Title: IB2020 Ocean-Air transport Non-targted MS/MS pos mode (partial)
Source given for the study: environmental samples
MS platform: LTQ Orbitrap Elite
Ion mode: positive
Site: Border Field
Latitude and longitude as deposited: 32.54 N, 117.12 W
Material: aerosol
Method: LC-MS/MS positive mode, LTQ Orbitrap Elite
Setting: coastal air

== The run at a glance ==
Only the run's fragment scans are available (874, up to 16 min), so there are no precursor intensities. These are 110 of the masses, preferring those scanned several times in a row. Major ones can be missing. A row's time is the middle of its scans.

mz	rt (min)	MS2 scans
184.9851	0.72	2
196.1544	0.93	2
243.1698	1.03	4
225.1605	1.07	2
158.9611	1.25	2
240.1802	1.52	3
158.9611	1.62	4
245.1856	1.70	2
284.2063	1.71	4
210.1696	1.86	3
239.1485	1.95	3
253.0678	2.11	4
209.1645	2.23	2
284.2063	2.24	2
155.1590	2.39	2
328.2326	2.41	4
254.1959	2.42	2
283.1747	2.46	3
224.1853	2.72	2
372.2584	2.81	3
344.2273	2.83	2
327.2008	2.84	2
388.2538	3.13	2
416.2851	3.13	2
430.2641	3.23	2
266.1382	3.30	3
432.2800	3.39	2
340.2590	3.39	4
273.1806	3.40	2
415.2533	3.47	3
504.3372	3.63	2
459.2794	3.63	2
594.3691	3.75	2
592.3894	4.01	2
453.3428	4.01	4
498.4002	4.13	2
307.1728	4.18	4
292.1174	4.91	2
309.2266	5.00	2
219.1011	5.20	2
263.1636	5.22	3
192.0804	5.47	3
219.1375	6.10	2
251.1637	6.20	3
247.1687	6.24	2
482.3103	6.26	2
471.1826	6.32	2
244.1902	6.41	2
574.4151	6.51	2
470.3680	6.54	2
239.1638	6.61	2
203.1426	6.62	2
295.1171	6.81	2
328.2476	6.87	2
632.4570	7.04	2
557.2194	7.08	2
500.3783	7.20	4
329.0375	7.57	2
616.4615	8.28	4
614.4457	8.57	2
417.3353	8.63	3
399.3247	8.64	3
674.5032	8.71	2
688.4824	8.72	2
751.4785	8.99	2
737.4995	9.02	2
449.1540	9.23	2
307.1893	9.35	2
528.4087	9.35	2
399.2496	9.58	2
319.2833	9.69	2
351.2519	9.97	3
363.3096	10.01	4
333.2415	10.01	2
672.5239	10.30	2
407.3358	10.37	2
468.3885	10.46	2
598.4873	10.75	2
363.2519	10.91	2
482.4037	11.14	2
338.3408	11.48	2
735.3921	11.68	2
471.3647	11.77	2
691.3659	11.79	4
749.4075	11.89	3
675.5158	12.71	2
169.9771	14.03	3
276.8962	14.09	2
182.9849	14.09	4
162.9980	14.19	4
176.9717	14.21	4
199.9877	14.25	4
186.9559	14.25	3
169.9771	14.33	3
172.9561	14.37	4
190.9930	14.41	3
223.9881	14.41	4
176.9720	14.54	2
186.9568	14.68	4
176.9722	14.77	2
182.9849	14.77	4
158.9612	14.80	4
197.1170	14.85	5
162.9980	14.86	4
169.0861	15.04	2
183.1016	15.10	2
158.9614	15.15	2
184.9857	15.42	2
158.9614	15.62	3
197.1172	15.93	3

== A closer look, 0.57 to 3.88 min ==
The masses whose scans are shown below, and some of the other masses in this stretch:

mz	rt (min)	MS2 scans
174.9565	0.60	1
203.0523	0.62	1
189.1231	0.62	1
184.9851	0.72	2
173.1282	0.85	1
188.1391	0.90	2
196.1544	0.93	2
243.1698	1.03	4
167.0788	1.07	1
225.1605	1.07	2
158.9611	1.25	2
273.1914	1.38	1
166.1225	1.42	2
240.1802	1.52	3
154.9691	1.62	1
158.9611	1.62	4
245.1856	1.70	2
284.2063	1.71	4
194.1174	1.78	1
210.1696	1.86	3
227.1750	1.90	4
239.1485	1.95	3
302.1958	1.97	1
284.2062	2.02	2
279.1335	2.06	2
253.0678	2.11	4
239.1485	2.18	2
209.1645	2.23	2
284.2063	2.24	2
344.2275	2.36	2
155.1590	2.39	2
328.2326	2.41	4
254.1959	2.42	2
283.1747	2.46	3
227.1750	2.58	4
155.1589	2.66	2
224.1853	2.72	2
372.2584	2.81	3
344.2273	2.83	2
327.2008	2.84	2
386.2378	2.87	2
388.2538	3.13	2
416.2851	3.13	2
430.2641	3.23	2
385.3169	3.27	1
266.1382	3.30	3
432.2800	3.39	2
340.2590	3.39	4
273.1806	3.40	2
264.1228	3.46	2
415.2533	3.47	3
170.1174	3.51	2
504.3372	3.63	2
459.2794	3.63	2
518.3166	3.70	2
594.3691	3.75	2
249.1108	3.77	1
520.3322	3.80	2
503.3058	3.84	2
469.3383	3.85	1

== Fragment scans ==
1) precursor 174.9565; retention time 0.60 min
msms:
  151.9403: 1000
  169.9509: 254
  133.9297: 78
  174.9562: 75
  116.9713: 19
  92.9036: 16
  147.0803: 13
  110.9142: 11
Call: Reads as inorganic or metal-containing ion. Estimated probability 0.80.

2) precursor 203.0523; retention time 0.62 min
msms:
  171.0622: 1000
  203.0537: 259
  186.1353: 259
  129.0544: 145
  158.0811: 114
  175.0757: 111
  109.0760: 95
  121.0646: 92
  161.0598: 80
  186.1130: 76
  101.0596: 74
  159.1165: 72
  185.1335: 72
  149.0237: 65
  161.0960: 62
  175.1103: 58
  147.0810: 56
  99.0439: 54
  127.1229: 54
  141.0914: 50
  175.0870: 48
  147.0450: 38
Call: Tentative composition C6H12NaO6+.

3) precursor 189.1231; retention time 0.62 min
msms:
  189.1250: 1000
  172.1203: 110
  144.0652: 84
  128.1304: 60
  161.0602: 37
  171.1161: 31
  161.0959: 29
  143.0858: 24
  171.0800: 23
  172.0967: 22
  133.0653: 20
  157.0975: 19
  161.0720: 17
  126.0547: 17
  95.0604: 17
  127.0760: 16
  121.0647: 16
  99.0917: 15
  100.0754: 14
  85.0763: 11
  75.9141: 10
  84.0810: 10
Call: Losses from the precursor: NH3 to 172.0967, CH4O to 157.0975, C2H7N to 144.0652. Candidate ion formulas, none certain: C8H17N2O3+ 0.92. If right, neutral C8H16N2O3, [M+H]+. If C8H17N2O3+: assigned product ions: 172.0967 C8H14NO3+, 157.0975 C7H13N2O2+, 144.0652 C6H10NO3+, 126.0547 C6H8NO2+, 100.0754 C5H10NO+, 99.0917 C5H11N2+, 95.0604 C5H7N2+, 85.0763 C4H9N2+, 84.0810 C5H10N+. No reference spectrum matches.

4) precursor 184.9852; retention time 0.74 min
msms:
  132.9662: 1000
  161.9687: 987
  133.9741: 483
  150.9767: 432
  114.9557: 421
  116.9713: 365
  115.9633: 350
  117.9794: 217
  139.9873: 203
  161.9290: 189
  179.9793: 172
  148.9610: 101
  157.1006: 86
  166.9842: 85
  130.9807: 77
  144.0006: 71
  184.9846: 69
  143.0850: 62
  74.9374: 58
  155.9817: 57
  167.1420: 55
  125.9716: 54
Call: Reads as inorganic or metal-containing ion. Estimated probability 0.80.

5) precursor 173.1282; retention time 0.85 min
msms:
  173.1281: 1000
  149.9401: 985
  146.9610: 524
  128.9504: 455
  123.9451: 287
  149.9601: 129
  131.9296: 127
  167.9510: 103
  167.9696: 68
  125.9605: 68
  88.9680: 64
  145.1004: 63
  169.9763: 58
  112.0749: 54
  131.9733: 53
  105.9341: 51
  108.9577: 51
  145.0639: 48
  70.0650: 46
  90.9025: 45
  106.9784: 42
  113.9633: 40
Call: Tentative composition C8H17N2O2+.

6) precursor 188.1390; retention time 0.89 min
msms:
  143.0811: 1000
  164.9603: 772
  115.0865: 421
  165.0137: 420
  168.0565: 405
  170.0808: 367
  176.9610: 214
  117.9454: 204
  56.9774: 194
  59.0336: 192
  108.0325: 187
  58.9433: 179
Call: Likely formula C8H17N3O2 ([M+H]+, ion C8H18N3O2+).

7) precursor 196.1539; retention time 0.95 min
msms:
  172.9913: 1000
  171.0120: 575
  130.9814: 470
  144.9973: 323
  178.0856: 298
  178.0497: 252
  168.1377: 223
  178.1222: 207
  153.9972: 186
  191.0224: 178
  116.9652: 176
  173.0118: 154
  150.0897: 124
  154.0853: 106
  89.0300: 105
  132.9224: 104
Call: Tentative composition C8H22NO4+. This ion alone may not settle the call.

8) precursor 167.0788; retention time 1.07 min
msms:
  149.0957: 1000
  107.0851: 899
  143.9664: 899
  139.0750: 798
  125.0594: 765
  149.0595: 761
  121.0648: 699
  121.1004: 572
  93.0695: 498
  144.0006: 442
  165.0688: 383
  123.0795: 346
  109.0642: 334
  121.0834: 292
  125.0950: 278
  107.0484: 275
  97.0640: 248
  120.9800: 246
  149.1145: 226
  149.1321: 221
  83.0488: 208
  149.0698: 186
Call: Low-mass fragments fit 107.0484 C7H7O+, 97.0640 C6H9O+, 83.0488 C5H7O+. No confident formula. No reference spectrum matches.

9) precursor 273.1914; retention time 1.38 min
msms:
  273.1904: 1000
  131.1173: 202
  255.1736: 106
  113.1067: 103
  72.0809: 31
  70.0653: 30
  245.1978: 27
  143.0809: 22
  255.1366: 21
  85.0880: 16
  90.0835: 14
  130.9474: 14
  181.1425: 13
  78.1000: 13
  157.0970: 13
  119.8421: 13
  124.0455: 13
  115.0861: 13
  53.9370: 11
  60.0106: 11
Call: Low-mass fragments fit 157.0970 C7H13N2O2+, 143.0809 C6H11N2O2+, 131.1173 C6H15N2O+, 115.0861 C5H11N2O+, 113.1067 C6H13N2+, 72.0809 C4H10N+, 70.0653 C4H8N+. No confident formula. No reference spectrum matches.

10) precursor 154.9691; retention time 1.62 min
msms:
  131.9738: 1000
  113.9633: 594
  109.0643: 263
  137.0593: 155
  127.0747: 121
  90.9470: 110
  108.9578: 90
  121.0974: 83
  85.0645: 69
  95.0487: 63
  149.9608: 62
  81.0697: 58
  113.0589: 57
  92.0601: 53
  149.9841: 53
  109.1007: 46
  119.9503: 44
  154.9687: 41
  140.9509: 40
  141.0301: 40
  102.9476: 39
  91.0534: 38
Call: Reads as inorganic or metal-containing ion. Estimated probability 0.80.

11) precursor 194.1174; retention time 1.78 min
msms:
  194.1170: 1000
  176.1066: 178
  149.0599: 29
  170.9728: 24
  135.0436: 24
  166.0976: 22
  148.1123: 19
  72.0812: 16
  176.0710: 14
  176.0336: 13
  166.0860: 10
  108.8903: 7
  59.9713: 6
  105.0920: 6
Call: Likely formula C11H15NO2 ([M+H]+, ion C11H16NO2+). Estimated probability 0.78.
Peaks: 194.1170: precursor; 176.1066: C11H14NO+ (loss of H2O); 166.0976: C10H14O2+•; 166.0860: C9H12NO2+ (loss of C2H4); 149.0599: C9H9O2+ (loss of C2H7N); 148.1123: C10H14N+ (loss of CH2O2); 135.0436: C8H7O2+ (loss of C3H9N); 72.0812: C4H10N+

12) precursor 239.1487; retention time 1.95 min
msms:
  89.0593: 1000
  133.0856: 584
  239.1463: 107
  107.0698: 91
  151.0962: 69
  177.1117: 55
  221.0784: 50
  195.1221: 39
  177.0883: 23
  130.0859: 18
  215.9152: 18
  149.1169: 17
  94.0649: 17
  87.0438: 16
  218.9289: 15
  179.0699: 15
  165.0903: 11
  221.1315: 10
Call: Ion formula C10H23O6+; adduct and structure open. Possibly formed in the source. Estimated probability 1.00.
Peaks: 239.1463: precursor; 177.1117: C8H17O4+ (loss of C2H6O2); 151.0962: C6H15O4+ (loss of C4H8O2); 133.0856: C6H13O3+; 107.0698: C4H11O3+; 89.0593: C4H9O2+

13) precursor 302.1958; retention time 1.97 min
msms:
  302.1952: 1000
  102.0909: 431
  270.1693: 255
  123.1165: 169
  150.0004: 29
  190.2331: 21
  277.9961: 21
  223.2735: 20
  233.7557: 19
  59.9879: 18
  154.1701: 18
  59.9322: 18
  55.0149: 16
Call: Tentative composition C15H28NO5+. Estimated probability 0.79.
Peaks: 302.1952: precursor; 270.1693: C14H24NO4+ (loss of CH4O); 123.1165: C9H15+; 102.0909: C5H12NO+

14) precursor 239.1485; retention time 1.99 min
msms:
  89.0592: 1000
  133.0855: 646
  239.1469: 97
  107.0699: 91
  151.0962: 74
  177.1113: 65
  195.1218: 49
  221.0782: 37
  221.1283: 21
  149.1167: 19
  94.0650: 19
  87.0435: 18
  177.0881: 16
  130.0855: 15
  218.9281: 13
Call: Ion formula C10H23O6+; adduct and structure open. Estimated probability 1.00. Likely class: Organooxygen compounds. Possibly formed in the source.
Peaks: 239.1469: precursor; 195.1218: C8H19O5+ (loss of C2H4O); 177.1113: C8H17O4+ (loss of C2H6O2); 151.0962: C6H15O4+ (loss of C4H8O2); 133.0855: C6H13O3+; 107.0699: C4H11O3+; 89.0592: C4H9O2+

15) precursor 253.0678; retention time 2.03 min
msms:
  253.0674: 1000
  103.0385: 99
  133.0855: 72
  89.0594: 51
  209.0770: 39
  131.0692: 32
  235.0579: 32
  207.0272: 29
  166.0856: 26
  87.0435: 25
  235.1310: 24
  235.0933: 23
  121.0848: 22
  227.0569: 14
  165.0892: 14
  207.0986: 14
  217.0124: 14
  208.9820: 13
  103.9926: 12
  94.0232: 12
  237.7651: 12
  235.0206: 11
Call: Tentative composition C10H14NaO6+. Estimated probability 0.81.
Peaks: 253.0674: precursor; 235.0579: C10H12NaO5+ (loss of H2O); 209.0770: C9H14NaO4+ (loss of CO2); 133.0855: C6H13O3+; 131.0692: C6H11O3+; 103.0385: C4H7O3+; 89.0594: C4H9O2+; 87.0435: C4H7O2+

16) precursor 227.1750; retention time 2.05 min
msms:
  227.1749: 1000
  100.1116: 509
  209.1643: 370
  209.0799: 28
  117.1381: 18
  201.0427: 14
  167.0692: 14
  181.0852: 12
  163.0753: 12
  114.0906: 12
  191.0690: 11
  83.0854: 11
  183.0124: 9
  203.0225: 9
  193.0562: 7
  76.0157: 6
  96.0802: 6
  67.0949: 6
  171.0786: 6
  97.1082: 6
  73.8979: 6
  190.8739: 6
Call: Likely formula C12H22N2O2 ([M+H]+, ion C12H23N2O2+). Estimated probability 0.82.
Peaks: 227.1749: precursor; 209.1643: C12H21N2O+ (loss of H2O); 100.1116: C6H14N+
Ranked candidates for C12H22N2O2 [M+H]+: 1,8-diazacyclotetradecane-2,7-dione, O=C1CCCCC(=O)NCCCCCCN1, p=0.37; other, p=0.63

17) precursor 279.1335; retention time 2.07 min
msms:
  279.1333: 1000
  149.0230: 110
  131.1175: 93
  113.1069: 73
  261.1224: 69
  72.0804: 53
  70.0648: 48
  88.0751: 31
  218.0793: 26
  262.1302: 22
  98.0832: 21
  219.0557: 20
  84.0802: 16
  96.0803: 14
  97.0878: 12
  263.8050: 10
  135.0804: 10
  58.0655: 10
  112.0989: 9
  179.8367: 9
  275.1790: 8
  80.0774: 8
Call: Tentative composition C14H19N2O4+. Estimated probability 0.61.
Peaks: 279.1333: precursor; 262.1302: C14H18N2O3+•; 261.1224: C14H17N2O3+ (loss of H2O); 149.0230: C8H5O3+; 135.0804: C9H11O+; 131.1175: C6H15N2O+; 113.1069: C6H13N2+; 96.0803: C6H10N+; 88.0751: C4H10NO+; 84.0802: C5H10N+; 72.0804: C4H10N+; 70.0648: C4H8N+; 58.0655: C3H8N+
Ranked candidates for C14H18N2O4 [M+H]+: 2-[4-(2-hydroxyethyl)piperazine-1-carbonyl]benzoic acid, O=C(O)c1ccccc1C(=O)N1CCN(CCO)CC1, p=0.24; N-(4-acetamidobutyl)-1,3-benzodioxole-5-carboxamide, CC(=O)NCCCCNC(=O)c1ccc2c(c1)OCO2, p=0.04; other, p=0.72

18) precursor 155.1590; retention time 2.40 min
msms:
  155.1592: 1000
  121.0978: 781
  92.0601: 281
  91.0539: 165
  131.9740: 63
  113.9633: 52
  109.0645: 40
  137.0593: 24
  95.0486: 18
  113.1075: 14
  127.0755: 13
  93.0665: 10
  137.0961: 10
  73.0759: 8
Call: No confident formula. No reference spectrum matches.

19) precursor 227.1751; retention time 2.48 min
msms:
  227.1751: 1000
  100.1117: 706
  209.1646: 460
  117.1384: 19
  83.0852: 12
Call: Likely formula C12H22N2O2 ([M+H]+, ion C12H23N2O2+). Estimated probability 0.84.
Peaks: 227.1751: precursor; 209.1646: C12H21N2O+ (loss of H2O); 100.1117: C6H14N+
Ranked candidates for C12H22N2O2 [M+H]+: 1,8-diazacyclotetradecane-2,7-dione, O=C1CCCCC(=O)NCCCCCCN1, p=0.38; other, p=0.62

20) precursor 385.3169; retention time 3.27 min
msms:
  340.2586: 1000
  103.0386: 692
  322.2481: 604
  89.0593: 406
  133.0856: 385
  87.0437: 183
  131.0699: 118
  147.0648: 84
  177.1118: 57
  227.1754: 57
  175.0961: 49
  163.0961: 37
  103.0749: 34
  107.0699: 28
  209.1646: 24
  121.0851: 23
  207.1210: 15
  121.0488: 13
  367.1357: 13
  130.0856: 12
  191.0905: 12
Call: Losses from the precursor: C2H7N to 340.2586. Low-mass fragments fit 147.0648 C6H11O4+, 133.0856 C6H13O3+, 131.0699 C6H11O3+, 103.0386 C4H7O3+, 89.0593 C4H9O2+, 87.0437 C4H7O2+. Commonly read as 133.0856 (polyethylene glycol unit), 89.0593 (polyethylene glycol unit), though other structures fit. No confident formula. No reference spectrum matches.

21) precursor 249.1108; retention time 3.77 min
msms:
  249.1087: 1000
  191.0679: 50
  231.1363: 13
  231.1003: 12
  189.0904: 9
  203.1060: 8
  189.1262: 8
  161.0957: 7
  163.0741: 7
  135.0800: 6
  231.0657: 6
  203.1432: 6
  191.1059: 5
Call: Losses from the precursor: H2O to 231.1003, CH2O2 to 203.1060, C2H4O2 to 189.0904. Low-mass fragments fit 135.0800 C9H11O+. No confident formula. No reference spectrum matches.

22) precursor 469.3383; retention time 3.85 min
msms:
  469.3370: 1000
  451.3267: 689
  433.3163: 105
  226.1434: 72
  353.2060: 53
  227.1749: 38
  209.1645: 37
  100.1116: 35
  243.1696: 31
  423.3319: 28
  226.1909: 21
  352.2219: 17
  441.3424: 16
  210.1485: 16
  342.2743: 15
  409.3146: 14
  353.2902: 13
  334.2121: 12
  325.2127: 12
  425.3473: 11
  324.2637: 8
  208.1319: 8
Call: Likely formula C24H44N4O5 ([M+H]+, ion C24H45N4O5+). Estimated probability 0.79.
Peaks: 469.3370: precursor; 451.3267: C24H43N4O4+ (loss of H2O); 433.3163: C24H41N4O3+ (loss of 2 H2O); 423.3319: C23H43N4O3+ (loss of CH2O2); 353.2060: C18H29N2O5+; 243.1696: C12H23N2O3+; 227.1749: C12H23N2O2+; 226.1434: C12H20NO3+; 209.1645: C12H21N2O+; 100.1116: C6H14N+
Ranked candidates for C24H44N4O5 [M+H]+: O=C1CCCCC(=O)NCCCCCCNC(=O)CC(O)CCC(=O)NCCCCCCN1 (in silico), p=0.09; O=C1CCCCC(=O)NCCCCCCNC(=O)C(O)CCCC(=O)NCCCCCCN1 (in silico), p=0.03; O=C1CCCCC(=O)NCCCCC(O)CNC(=O)CCCCC(=O)NCCCCCCN1 (in silico), p=0.03; other, p=0.85

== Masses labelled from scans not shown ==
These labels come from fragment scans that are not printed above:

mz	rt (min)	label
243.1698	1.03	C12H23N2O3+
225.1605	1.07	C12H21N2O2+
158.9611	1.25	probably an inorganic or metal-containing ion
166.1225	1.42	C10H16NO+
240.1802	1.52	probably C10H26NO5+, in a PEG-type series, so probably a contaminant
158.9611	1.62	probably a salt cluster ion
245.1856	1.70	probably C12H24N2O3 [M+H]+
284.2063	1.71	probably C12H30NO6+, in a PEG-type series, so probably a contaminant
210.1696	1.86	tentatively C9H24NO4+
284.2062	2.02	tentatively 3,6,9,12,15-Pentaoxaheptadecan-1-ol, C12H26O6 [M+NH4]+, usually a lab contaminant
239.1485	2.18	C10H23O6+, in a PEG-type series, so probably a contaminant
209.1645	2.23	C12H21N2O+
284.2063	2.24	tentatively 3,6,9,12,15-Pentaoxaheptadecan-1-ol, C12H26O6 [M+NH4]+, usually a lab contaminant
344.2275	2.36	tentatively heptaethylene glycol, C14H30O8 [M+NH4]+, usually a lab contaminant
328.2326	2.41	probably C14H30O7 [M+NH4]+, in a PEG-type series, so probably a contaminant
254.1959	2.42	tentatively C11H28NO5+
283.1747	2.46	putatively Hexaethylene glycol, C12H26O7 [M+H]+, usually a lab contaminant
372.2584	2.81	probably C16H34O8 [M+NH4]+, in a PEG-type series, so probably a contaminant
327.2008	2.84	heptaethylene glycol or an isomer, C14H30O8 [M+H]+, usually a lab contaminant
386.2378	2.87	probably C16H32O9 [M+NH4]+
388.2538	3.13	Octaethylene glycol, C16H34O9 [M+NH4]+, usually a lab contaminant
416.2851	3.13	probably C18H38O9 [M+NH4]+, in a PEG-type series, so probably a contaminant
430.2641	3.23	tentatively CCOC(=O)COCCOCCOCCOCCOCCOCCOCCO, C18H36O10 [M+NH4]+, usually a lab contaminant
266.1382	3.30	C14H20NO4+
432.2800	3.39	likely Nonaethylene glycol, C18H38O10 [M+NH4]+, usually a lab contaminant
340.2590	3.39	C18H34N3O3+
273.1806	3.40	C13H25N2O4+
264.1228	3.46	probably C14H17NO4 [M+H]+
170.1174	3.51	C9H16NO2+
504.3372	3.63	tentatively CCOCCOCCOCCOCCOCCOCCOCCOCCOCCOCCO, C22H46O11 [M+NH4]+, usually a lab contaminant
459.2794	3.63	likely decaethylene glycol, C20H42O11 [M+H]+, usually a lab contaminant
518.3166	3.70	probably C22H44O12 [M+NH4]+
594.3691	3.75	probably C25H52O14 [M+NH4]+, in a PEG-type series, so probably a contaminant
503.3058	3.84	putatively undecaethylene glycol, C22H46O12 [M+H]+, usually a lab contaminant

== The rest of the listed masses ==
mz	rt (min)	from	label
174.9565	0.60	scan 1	probably an inorganic or metal-containing ion
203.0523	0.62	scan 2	tentatively C6H12NaO6+
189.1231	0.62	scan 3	unlabelled
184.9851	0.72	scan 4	probably an inorganic or metal-containing ion
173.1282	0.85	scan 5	tentatively C8H17N2O2+
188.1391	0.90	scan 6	probably C8H17N3O2 [M+H]+
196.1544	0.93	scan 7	tentatively C8H22NO4+
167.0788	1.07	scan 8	unlabelled
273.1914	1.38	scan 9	unlabelled
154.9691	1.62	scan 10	probably an inorganic or metal-containing ion
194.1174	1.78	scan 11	probably C11H15NO2 [M+H]+
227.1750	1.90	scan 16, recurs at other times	probably C12H22N2O2 [M+H]+ (perhaps background, or a peak's tail)
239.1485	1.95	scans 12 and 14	C10H23O6+, in a PEG-type series, so probably a contaminant
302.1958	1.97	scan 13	tentatively C15H28NO5+
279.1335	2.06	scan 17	tentatively C14H19N2O4+
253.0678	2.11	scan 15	tentatively C10H14NaO6+
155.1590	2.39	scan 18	unlabelled
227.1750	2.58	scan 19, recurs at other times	probably C12H22N2O2 [M+H]+ (perhaps background, or a peak's tail)
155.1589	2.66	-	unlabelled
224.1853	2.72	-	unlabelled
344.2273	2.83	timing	probably [M+NH4]+ of the molecule that gives 327.2008 (heptaethylene glycol or an isomer), usually a lab contaminant
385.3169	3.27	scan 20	unlabelled
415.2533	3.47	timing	probably [M+H]+ of the molecule that gives 432.2800 (likely Nonaethylene glycol), usually a lab contaminant
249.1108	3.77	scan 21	unlabelled
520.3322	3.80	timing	probably [M+NH4]+ of the molecule that gives 503.3058 (putatively undecaethylene glycol), usually a lab contaminant
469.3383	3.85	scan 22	probably C24H44N4O5 [M+H]+

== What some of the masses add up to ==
- At 2.84 min, 2 masses probably come from one molecule, heptaethylene glycol or an isomer (C14H30O8), usually a lab contaminant: 327.2008 [M+H]+ and 344.2273 [M+NH4]+.
- At 3.39 min, 2 masses probably come from one molecule, likely Nonaethylene glycol (C18H38O10), usually a lab contaminant: 432.2800 [M+NH4]+ and 415.2533 [M+H]+.
- At 3.84 min, 2 masses probably come from one molecule, putatively undecaethylene glycol (C22H46O12), usually a lab contaminant: 503.3058 [M+H]+ and 520.3322 [M+NH4]+.